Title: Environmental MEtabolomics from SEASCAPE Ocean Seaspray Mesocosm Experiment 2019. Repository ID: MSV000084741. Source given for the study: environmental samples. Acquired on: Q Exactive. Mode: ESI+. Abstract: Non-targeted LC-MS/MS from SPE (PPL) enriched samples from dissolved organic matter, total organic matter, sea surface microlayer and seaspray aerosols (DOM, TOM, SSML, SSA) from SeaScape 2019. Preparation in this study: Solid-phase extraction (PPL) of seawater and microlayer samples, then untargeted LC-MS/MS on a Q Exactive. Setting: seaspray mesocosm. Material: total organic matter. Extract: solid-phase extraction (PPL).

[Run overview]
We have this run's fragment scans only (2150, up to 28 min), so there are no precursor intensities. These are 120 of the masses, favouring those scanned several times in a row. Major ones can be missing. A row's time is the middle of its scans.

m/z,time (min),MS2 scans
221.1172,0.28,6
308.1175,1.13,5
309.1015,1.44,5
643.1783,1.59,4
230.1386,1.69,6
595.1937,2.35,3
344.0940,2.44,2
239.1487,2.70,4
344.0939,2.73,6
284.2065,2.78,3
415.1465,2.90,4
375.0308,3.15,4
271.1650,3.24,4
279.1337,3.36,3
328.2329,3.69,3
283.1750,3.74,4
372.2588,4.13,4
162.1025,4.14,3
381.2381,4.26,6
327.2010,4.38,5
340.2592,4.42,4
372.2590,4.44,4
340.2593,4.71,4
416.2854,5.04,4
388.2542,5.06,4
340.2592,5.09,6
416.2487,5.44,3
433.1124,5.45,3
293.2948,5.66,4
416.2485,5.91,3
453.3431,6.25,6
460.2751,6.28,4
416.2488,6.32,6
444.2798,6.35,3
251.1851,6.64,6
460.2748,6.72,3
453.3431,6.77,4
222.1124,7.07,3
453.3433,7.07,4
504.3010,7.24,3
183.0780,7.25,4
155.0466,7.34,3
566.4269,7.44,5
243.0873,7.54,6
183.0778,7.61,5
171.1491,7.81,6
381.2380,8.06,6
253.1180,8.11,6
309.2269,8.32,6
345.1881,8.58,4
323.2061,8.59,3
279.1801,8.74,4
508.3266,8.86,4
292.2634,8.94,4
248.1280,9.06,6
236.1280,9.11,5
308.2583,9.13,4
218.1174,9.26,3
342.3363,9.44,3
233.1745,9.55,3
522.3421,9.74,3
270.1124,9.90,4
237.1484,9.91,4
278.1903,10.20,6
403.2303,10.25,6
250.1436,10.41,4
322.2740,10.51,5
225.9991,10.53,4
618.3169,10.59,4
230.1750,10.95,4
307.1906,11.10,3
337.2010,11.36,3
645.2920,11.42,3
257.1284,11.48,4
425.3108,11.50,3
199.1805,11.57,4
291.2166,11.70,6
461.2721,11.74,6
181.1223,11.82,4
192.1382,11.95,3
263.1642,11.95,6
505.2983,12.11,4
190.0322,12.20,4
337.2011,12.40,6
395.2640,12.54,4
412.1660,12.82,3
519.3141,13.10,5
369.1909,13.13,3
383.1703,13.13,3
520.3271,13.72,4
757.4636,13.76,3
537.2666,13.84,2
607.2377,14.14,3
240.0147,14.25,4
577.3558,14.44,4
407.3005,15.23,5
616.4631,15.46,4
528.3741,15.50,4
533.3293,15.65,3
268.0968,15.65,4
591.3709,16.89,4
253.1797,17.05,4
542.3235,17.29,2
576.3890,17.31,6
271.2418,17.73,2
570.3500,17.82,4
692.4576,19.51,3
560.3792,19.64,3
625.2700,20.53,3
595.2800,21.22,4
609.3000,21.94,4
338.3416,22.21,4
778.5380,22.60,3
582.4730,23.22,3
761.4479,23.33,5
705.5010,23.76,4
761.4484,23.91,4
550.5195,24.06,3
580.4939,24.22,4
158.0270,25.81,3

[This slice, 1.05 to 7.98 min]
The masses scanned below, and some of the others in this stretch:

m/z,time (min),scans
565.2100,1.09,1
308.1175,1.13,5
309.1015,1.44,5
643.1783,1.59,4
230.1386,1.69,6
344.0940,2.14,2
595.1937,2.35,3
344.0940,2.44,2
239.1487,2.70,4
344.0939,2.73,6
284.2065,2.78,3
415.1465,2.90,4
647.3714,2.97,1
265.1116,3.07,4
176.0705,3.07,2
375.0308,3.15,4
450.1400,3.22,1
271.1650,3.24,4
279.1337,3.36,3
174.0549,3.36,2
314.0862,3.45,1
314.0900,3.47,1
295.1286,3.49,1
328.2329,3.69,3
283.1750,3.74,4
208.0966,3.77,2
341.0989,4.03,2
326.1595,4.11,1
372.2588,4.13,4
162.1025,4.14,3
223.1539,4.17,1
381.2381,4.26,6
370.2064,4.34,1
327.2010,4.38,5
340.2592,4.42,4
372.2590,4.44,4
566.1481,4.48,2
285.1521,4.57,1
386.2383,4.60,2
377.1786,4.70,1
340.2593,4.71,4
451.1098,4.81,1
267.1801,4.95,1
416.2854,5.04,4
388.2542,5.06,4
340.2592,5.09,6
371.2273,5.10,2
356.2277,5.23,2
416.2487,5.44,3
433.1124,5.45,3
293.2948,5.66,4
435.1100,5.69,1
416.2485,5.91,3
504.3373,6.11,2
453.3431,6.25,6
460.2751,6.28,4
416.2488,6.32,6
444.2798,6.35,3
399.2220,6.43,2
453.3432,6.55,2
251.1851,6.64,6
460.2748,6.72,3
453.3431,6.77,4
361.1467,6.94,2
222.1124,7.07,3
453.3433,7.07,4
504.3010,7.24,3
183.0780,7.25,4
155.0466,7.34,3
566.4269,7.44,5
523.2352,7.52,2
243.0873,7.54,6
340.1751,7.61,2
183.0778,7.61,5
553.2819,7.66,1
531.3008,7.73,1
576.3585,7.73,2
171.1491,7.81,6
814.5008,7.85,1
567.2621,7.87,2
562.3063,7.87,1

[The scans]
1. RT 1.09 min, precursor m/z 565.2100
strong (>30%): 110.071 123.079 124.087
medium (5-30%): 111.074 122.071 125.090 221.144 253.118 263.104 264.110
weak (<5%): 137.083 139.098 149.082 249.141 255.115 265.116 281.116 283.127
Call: Low-mass fragments fit 124.087 C6H10N3+, 122.071 C6H8N3+, 110.071 C5H8N3+.

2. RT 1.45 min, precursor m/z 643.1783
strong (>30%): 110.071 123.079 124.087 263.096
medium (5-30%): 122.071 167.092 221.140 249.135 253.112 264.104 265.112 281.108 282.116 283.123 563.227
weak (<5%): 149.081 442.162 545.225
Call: Low-mass fragments fit 124.087 C6H10N3+, 122.071 C6H8N3+, 110.071 C5H8N3+.

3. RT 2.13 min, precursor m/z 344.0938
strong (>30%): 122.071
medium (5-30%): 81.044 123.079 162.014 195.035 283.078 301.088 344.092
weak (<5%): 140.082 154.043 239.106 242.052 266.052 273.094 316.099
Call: Precursor loses HNCO to 301.088. Low-mass fragments fit 122.071 C6H8N3+, 81.044 C4H5N2+.

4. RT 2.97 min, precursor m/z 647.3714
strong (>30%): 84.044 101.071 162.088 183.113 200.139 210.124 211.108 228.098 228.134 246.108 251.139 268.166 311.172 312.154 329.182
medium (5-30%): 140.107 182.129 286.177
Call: Low-mass fragments fit 140.107 C8H14NO+, 101.071 C4H9N2O+, 84.044 C4H6NO+.

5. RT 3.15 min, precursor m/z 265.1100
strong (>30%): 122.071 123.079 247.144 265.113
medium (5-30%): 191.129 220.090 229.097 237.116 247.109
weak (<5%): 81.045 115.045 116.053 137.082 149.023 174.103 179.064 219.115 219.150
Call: Low-mass fragments fit 174.103 C10H12N3+, 137.082 C6H9N4+, 122.071 C6H8N3+, 81.045 C4H5N2+.

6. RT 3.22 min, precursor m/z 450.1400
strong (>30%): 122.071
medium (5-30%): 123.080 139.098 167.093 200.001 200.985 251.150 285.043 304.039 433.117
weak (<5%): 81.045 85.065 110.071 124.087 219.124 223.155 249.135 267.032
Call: Low-mass fragments fit 167.093 C7H11N4O+, 139.098 C6H11N4+, 122.071 C6H8N3+.

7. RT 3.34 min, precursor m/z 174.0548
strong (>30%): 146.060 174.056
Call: [M+H]+ of C10H7NO2, probably 2-quinolinecarboxylic acid, O=C(O)c1ccc2ccccc2n1. (p = 0.71).
Candidates for C10H7NO2 [M+H]+, with the chance of each: 2-quinolinecarboxylic acid, O=C(O)c1ccc2ccccc2n1 0.71; other 0.29
Peak formulas, by exact mass: 174.056 C10H8NO2+ precursor; 146.060 C9H8NO+ loss of CO

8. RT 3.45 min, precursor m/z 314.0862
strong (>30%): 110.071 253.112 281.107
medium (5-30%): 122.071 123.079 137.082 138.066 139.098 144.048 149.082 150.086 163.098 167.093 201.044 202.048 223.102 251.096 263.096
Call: Low-mass fragments fit 167.093 C7H11N4O+, 163.098 C8H11N4+, 149.082 C7H9N4+, 139.098 C6H11N4+, 138.066 C6H8N3O+, 137.082 C6H9N4+, 122.071 C6H8N3+, 110.071 C5H8N3+.

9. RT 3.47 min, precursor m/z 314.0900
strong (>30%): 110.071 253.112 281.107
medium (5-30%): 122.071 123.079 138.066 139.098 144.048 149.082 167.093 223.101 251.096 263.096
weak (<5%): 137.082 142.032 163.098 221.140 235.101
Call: Low-mass fragments fit 167.093 C7H11N4O+, 149.082 C7H9N4+, 139.098 C6H11N4+, 138.066 C6H8N3O+, 122.071 C6H8N3+, 110.071 C5H8N3+.

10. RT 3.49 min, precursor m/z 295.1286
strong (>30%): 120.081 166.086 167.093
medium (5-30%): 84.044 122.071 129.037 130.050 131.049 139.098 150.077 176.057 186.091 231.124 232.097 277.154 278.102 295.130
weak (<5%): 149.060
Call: Ion formula C14H19N2O5+; adduct and structure open.

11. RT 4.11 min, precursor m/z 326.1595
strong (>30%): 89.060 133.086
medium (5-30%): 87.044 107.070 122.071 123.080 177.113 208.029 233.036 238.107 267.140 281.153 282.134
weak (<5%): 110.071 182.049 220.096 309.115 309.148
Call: Best ion formula, uncertain: C16H24NO6+. (p = 0.58).
Peak formulas, by exact mass: 282.134 C14H20NO5+ loss of C2H4O; 238.107 C12H16NO4+ loss of C4H8O2; 220.096 C12H14NO3+; 177.113 C8H17O4+; 133.086 C6H13O3+; 123.080 C8H11O+; 107.070 C4H11O3+; 89.060 C4H9O2+; 87.044 C4H7O2+

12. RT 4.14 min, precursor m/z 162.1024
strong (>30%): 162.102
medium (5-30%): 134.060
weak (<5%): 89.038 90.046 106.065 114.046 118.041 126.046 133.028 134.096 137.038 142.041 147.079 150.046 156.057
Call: Low-mass fragments fit 106.065 C7H8N+, 89.038 C7H5+.

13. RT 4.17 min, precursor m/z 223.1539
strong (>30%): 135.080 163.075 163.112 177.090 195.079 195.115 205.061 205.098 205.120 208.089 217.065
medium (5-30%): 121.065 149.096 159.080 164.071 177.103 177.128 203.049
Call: Best ion formula, uncertain: C10H23O5+. The call may need more than this one scan.

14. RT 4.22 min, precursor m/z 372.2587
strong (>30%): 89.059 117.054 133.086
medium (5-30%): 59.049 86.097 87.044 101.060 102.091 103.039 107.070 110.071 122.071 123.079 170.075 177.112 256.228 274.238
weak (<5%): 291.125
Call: Ion C16H38NO8+, likely [M+NH4]+ of C16H34O8; structure open. (p = 0.88).
Peak formulas, by exact mass: 274.238 C15H32NO3+; 177.112 C8H17O4+; 133.086 C6H13O3+; 123.079 C8H11O+; 117.054 C5H9O3+; 107.070 C4H11O3+; 103.039 C4H7O3+; 101.060 C5H9O2+; 89.059 C4H9O2+; 87.044 C4H7O2+; 59.049 C3H7O+

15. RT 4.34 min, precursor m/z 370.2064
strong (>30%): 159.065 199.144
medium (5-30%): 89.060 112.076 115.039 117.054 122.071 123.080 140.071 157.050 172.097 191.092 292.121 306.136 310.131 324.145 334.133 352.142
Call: Low-mass fragments fit 159.065 C7H11O4+, 157.050 C7H9O4+, 122.071 C6H8N3+, 117.054 C5H9O3+, 115.039 C5H7O3+, 89.060 C4H9O2+.

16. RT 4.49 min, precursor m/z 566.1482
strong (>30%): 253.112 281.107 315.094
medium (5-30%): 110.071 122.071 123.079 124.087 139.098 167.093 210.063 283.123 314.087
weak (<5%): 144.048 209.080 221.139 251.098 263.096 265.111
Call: Low-mass fragments fit 167.093 C7H11N4O+, 139.098 C6H11N4+, 124.087 C6H10N3+, 122.071 C6H8N3+, 110.071 C5H8N3+.

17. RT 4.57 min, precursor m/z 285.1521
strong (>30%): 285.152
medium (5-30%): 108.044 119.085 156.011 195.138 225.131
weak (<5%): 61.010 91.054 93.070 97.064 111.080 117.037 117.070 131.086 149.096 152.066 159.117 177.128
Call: Best ion formula, uncertain: C15H25O3S+. A better scan would help confirm this. (p = 0.74).
Peak formulas, by exact mass: 285.152 C15H25O3S+ precursor; 225.131 C13H21OS+ loss of C2H4O2; 195.138 C12H19O2+ loss of C3H6OS; 177.128 C12H17O+; 159.117 C12H15+; 152.066 C9H12S+•; 149.096 C10H13O+; 131.086 C10H11+; 119.085 C9H11+; 117.070 C9H9+; 117.037 C5H9OS+; 111.080 C7H11O+; 97.064 C6H9O+; 93.070 C7H9+; 91.054 C7H7+; 61.010 C2H5S+

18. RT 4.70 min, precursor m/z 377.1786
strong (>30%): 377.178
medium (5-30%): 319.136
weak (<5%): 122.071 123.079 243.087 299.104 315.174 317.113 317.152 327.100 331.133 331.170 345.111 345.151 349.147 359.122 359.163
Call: Ion C15H30NaO9+, likely [M+Na]+ of C15H30O9; structure open. (p = 0.83). Class: Carboxylic acids and derivatives. This ion alone may not settle the call.
Peak formulas, by exact mass: 377.178 C15H30NaO9+ precursor; 349.147 C13H26NaO9+ loss of C2H4; 345.151 C14H26NaO8+ loss of CH4O; 319.136 C12H24NaO8+ loss of C3H6O; 123.079 C8H11O+

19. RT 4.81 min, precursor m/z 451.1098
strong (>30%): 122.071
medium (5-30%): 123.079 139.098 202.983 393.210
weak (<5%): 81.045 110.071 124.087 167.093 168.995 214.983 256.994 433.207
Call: Low-mass fragments fit 139.098 C6H11N4+, 122.071 C6H8N3+. Formula candidates: C19H23N4O5S2+ 0.10.

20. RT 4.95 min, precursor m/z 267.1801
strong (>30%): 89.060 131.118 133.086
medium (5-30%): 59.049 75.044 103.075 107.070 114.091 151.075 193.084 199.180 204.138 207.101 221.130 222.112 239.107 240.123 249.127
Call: Best ion formula, uncertain: C12H27O6+. A better scan would help confirm this. (p = 0.73).
Peak formulas, by exact mass: 151.075 C9H11O2+; 133.086 C6H13O3+; 107.070 C4H11O3+; 103.075 C5H11O2+; 89.060 C4H9O2+; 75.044 C3H7O2+; 59.049 C3H7O+

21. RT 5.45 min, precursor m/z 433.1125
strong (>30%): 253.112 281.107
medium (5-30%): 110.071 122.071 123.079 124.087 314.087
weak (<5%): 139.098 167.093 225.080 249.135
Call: Low-mass fragments fit 124.087 C6H10N3+, 122.071 C6H8N3+, 110.071 C5H8N3+.

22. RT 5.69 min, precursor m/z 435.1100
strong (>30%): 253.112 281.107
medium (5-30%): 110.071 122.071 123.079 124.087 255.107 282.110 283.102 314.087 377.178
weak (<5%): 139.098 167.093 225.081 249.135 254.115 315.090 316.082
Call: Low-mass fragments fit 124.087 C6H10N3+, 122.071 C6H8N3+, 110.071 C5H8N3+. Formula candidates: C15H24N4O7PS+ 0.11.

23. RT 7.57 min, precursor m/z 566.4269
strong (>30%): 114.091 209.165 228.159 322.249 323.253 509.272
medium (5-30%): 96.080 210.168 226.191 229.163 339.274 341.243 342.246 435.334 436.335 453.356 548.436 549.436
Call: Best ion formula, uncertain: C30H56N5O5+. (p = 0.64).
Candidates for C30H55N5O5 [M+H]+, with the chance of each: O=C1CCCCCNC(=O)CCCCCNC(=O)CCCCCNC(=O)CCCCCNC(=O)CCCCCN1 0.11; N#CCCCCCNC(=O)CCCCCNC(=O)CCCCCNC(=O)CCCCCNC(=O)CCCCCO (in silico) 0.07; other 0.82
Peak formulas, by exact mass: 453.356 C25H47N3O4+•; 341.243 C18H33N2O4+; 322.249 C18H32N3O2+; 228.159 C12H22NO3+; 226.191 C12H24N3O+; 209.165 C12H21N2O+; 114.091 C6H12NO+; 96.080 C6H10N+

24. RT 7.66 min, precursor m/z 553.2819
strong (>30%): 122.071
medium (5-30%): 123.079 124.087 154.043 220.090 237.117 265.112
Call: Ion C23H46NaO13+, likely [M+Na]+ of C23H46O13; structure open. This ion alone may not settle the call. (p = 0.82)

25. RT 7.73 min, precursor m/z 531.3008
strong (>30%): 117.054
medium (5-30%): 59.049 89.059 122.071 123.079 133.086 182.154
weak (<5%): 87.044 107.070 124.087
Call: Appears at about the same time as scan 24, and together they fit one molecule, C23H46O13, as [M+Na]+ there and [M+H]+ here. [M+H]+ of C23H46O13; best candidate, uncertain: COC(=O)COCCOCCOCCOCCOCCOCCOCCOCCOCCOCCO. (p = 0.66). Class: Carboxylic acids and derivatives.
Candidates for C23H46O13 [M+H]+, with the chance of each: COC(=O)COCCOCCOCCOCCOCCOCCOCCOCCOCCOCCO 0.66; O=C(O)CCOCCOCCOCCOCCOCCOCCOCCOCCOCCOCCO 0.03; other 0.31
Peak formulas, by exact mass: 133.086 C6H13O3+; 123.079 C8H11O+; 117.054 C5H9O3+; 89.059 C4H9O2+; 87.044 C4H7O2+; 59.049 C3H7O+

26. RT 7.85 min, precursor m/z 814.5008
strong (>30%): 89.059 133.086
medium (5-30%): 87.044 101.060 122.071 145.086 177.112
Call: Ion C35H76NO19+, likely [M+NH4]+ of C35H72O19; structure open. (p = 0.90).
Candidates for C35H72O19 [M+NH4]+, with the chance of each: OCCOCCOCCOCCOCCOCCOCCOCCOCCOCCOCCOCCOCCOCCOCCOCCOCC(O)CO (in silico) 0.08; OCCOCCOCCOCCOCC(COCCOCCOCCO)(COCCOCCOCCOCCO)COCCOCCOCCOCCO 0.05; other 0.87
Peak formulas, by exact mass: 177.112 C8H17O4+; 145.086 C7H13O3+; 133.086 C6H13O3+; 101.060 C5H9O2+; 89.059 C4H9O2+; 87.044 C4H7O2+

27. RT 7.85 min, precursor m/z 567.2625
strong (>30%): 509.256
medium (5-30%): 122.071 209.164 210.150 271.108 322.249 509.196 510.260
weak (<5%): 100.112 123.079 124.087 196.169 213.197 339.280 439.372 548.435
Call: [M+Na]+ of C23H44O14; best candidate, uncertain: COC(=O)COCCOCCOCCOCCOCCOCCOCCOCCOCCOCC(=O)O. (p = 0.57). Class: Carboxylic acids and derivatives. This ion alone may not settle the call.
Peak formulas, by exact mass: 509.256 C21H42NaO12+ loss of C2H2O2

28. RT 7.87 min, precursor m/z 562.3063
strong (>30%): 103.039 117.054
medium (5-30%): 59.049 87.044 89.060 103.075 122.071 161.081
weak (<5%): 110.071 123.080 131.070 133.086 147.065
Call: Comes out with scan 27, and the two masses fit one molecule, C23H44O14, as [M+Na]+ there and [M+NH4]+ here. [M+NH4]+ of C23H44O14; best candidate, uncertain: COC(=O)COCCOCCOCCOCCOCCOCCOCCOCCOCCOCC(=O)O. (p = 0.63). Class: Carboxylic acids and derivatives.
Candidates for C23H44O14 [M+NH4]+, with the chance of each: COC(=O)COCCOCCOCCOCCOCCOCCOCCOCCOCCOCC(=O)O 0.63; other 0.37
Peak formulas, by exact mass: 161.081 C7H13O4+; 147.065 C6H11O4+; 133.086 C6H13O3+; 117.054 C5H9O3+; 103.075 C5H11O2+; 103.039 C4H7O3+; 89.060 C4H9O2+; 87.044 C4H7O2+; 59.049 C3H7O+

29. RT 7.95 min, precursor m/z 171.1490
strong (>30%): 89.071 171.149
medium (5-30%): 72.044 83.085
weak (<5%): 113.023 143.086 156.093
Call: Ion C9H19N2O+, likely [M+H]+ of C9H18N2O; structure open. (p = 0.90).
Candidates for C9H18N2O [M+H]+, with the chance of each: 3-Cyclohexyl-1,1-dimethylurea, CN(C)C(=O)NC1CCCCC1 0.28; other 0.72
Peak formulas, by exact mass: 171.149 C9H19N2O+ precursor; 89.071 C3H9N2O+ loss of C6H10; 83.085 C6H11+ loss of C3H8N2O; 72.044 C3H6NO+ loss of C6H13N

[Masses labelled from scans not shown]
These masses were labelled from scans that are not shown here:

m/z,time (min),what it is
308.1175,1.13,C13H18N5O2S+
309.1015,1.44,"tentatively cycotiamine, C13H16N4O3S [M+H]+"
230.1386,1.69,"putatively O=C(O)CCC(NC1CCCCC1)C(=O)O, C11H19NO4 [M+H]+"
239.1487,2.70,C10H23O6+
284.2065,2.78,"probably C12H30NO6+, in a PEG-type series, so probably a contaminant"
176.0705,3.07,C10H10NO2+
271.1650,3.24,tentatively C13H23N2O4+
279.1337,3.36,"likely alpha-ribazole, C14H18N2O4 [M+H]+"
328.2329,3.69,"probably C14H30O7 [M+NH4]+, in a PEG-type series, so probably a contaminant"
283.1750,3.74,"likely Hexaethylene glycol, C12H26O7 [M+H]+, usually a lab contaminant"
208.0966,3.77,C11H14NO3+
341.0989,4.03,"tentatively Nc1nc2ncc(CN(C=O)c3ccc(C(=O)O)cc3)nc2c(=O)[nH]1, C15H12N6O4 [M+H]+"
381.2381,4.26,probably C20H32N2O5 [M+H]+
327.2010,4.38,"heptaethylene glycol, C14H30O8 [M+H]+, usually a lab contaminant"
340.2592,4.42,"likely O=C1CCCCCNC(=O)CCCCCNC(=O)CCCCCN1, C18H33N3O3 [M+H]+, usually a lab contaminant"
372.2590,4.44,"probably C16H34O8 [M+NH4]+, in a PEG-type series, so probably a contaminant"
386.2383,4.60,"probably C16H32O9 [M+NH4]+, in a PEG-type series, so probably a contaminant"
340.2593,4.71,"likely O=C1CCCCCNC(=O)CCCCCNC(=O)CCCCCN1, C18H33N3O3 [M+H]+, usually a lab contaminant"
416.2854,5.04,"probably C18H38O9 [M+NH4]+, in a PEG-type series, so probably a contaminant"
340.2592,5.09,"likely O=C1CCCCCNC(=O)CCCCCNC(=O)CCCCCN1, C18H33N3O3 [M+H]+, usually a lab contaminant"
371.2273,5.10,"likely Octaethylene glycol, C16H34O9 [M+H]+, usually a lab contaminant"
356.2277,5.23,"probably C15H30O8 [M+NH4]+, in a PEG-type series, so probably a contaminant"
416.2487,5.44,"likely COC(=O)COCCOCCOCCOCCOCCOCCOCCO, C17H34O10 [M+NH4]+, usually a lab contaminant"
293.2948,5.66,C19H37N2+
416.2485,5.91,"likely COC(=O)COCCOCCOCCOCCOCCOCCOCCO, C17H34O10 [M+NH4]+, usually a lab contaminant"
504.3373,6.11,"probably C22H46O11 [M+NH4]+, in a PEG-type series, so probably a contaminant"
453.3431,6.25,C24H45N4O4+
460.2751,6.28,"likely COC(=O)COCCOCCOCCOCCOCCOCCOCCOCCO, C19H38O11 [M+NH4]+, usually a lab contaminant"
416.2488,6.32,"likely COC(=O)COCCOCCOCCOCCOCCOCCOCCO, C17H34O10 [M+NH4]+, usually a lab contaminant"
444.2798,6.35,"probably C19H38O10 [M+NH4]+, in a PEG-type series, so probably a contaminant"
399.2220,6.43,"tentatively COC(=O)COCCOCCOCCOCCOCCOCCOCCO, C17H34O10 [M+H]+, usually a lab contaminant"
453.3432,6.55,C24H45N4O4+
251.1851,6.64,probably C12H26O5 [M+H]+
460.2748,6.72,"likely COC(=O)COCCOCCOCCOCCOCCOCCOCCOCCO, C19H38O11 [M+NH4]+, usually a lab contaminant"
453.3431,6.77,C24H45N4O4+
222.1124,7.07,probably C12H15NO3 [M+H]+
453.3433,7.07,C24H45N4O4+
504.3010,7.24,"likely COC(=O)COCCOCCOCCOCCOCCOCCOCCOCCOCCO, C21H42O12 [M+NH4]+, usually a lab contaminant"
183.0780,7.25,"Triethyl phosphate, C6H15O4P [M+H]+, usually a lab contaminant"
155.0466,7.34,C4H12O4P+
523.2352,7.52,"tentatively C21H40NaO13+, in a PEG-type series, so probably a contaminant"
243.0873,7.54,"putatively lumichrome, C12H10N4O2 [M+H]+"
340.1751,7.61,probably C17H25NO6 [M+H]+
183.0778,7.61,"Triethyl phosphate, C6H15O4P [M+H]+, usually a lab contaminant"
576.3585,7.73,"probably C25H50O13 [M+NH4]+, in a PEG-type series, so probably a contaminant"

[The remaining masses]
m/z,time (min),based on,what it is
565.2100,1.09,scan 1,not assigned
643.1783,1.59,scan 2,not assigned
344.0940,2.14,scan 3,not assigned
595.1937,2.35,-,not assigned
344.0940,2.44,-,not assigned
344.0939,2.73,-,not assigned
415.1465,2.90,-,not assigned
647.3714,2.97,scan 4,not assigned
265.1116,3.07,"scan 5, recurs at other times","not assigned (perhaps background, or a peak's tail)"
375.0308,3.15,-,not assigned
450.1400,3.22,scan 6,not assigned
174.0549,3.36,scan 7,"likely 2-quinolinecarboxylic acid, C10H7NO2 [M+H]+"
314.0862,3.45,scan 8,not assigned
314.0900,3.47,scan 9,not assigned
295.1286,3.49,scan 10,probably C14H19N2O5+
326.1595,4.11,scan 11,tentatively C16H24NO6+
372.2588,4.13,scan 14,"probably C16H34O8 [M+NH4]+, in a PEG-type series, so probably a contaminant"
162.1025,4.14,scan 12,not assigned
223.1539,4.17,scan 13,tentatively C10H23O5+
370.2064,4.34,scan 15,not assigned
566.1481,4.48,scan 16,not assigned
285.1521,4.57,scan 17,tentatively C15H25O3S+
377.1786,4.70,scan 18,probably C15H30O9 [M+Na]+
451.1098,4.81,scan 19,not assigned
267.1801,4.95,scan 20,tentatively C12H27O6+
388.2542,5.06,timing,"probably [M+NH4]+ of the molecule that gives 371.2273 (likely Octaethylene glycol), usually a lab contaminant"
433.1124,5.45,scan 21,not assigned
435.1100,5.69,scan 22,not assigned
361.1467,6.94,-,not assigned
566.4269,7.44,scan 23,tentatively C30H56N5O5+
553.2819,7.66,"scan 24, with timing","probably [M+Na]+ of the molecule that gives 531.3008 (tentatively COC(=O)COCCOCCOCCOCCOCCOCCOCCOCCOCCOCCO), usually a lab contaminant"
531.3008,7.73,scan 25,"tentatively COC(=O)COCCOCCOCCOCCOCCOCCOCCOCCOCCOCCO, C23H46O13 [M+H]+, usually a lab contaminant"
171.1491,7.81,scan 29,probably C9H18N2O [M+H]+
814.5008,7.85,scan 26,probably C35H72O19 [M+NH4]+
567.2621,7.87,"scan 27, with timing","probably [M+Na]+ of the molecule that gives 562.3063 (tentatively COC(=O)COCCOCCOCCOCCOCCOCCOCCOCCOCCOCC(=O)O), usually a lab contaminant"
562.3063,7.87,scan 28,"tentatively COC(=O)COCCOCCOCCOCCOCCOCCOCCOCCOCCOCC(=O)O, C23H44O14 [M+NH4]+, usually a lab contaminant"

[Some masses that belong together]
- At 5.10 min, 2 masses probably come from one molecule, likely Octaethylene glycol (C16H34O9), usually a lab contaminant: 371.2273 [M+H]+ and 388.2542 [M+NH4]+.
- At 7.73 min, 2 masses probably come from one molecule, tentatively COC(=O)COCCOCCOCCOCCOCCOCCOCCOCCOCCOCCO (C23H46O13), usually a lab contaminant: 531.3008 [M+H]+ and 553.2819 [M+Na]+.
- At 7.87 min, 2 masses probably come from one molecule, tentatively COC(=O)COCCOCCOCCOCCOCCOCCOCCOCCOCCOCC(=O)O (C23H44O14), usually a lab contaminant: 562.3063 [M+NH4]+ and 567.2621 [M+Na]+.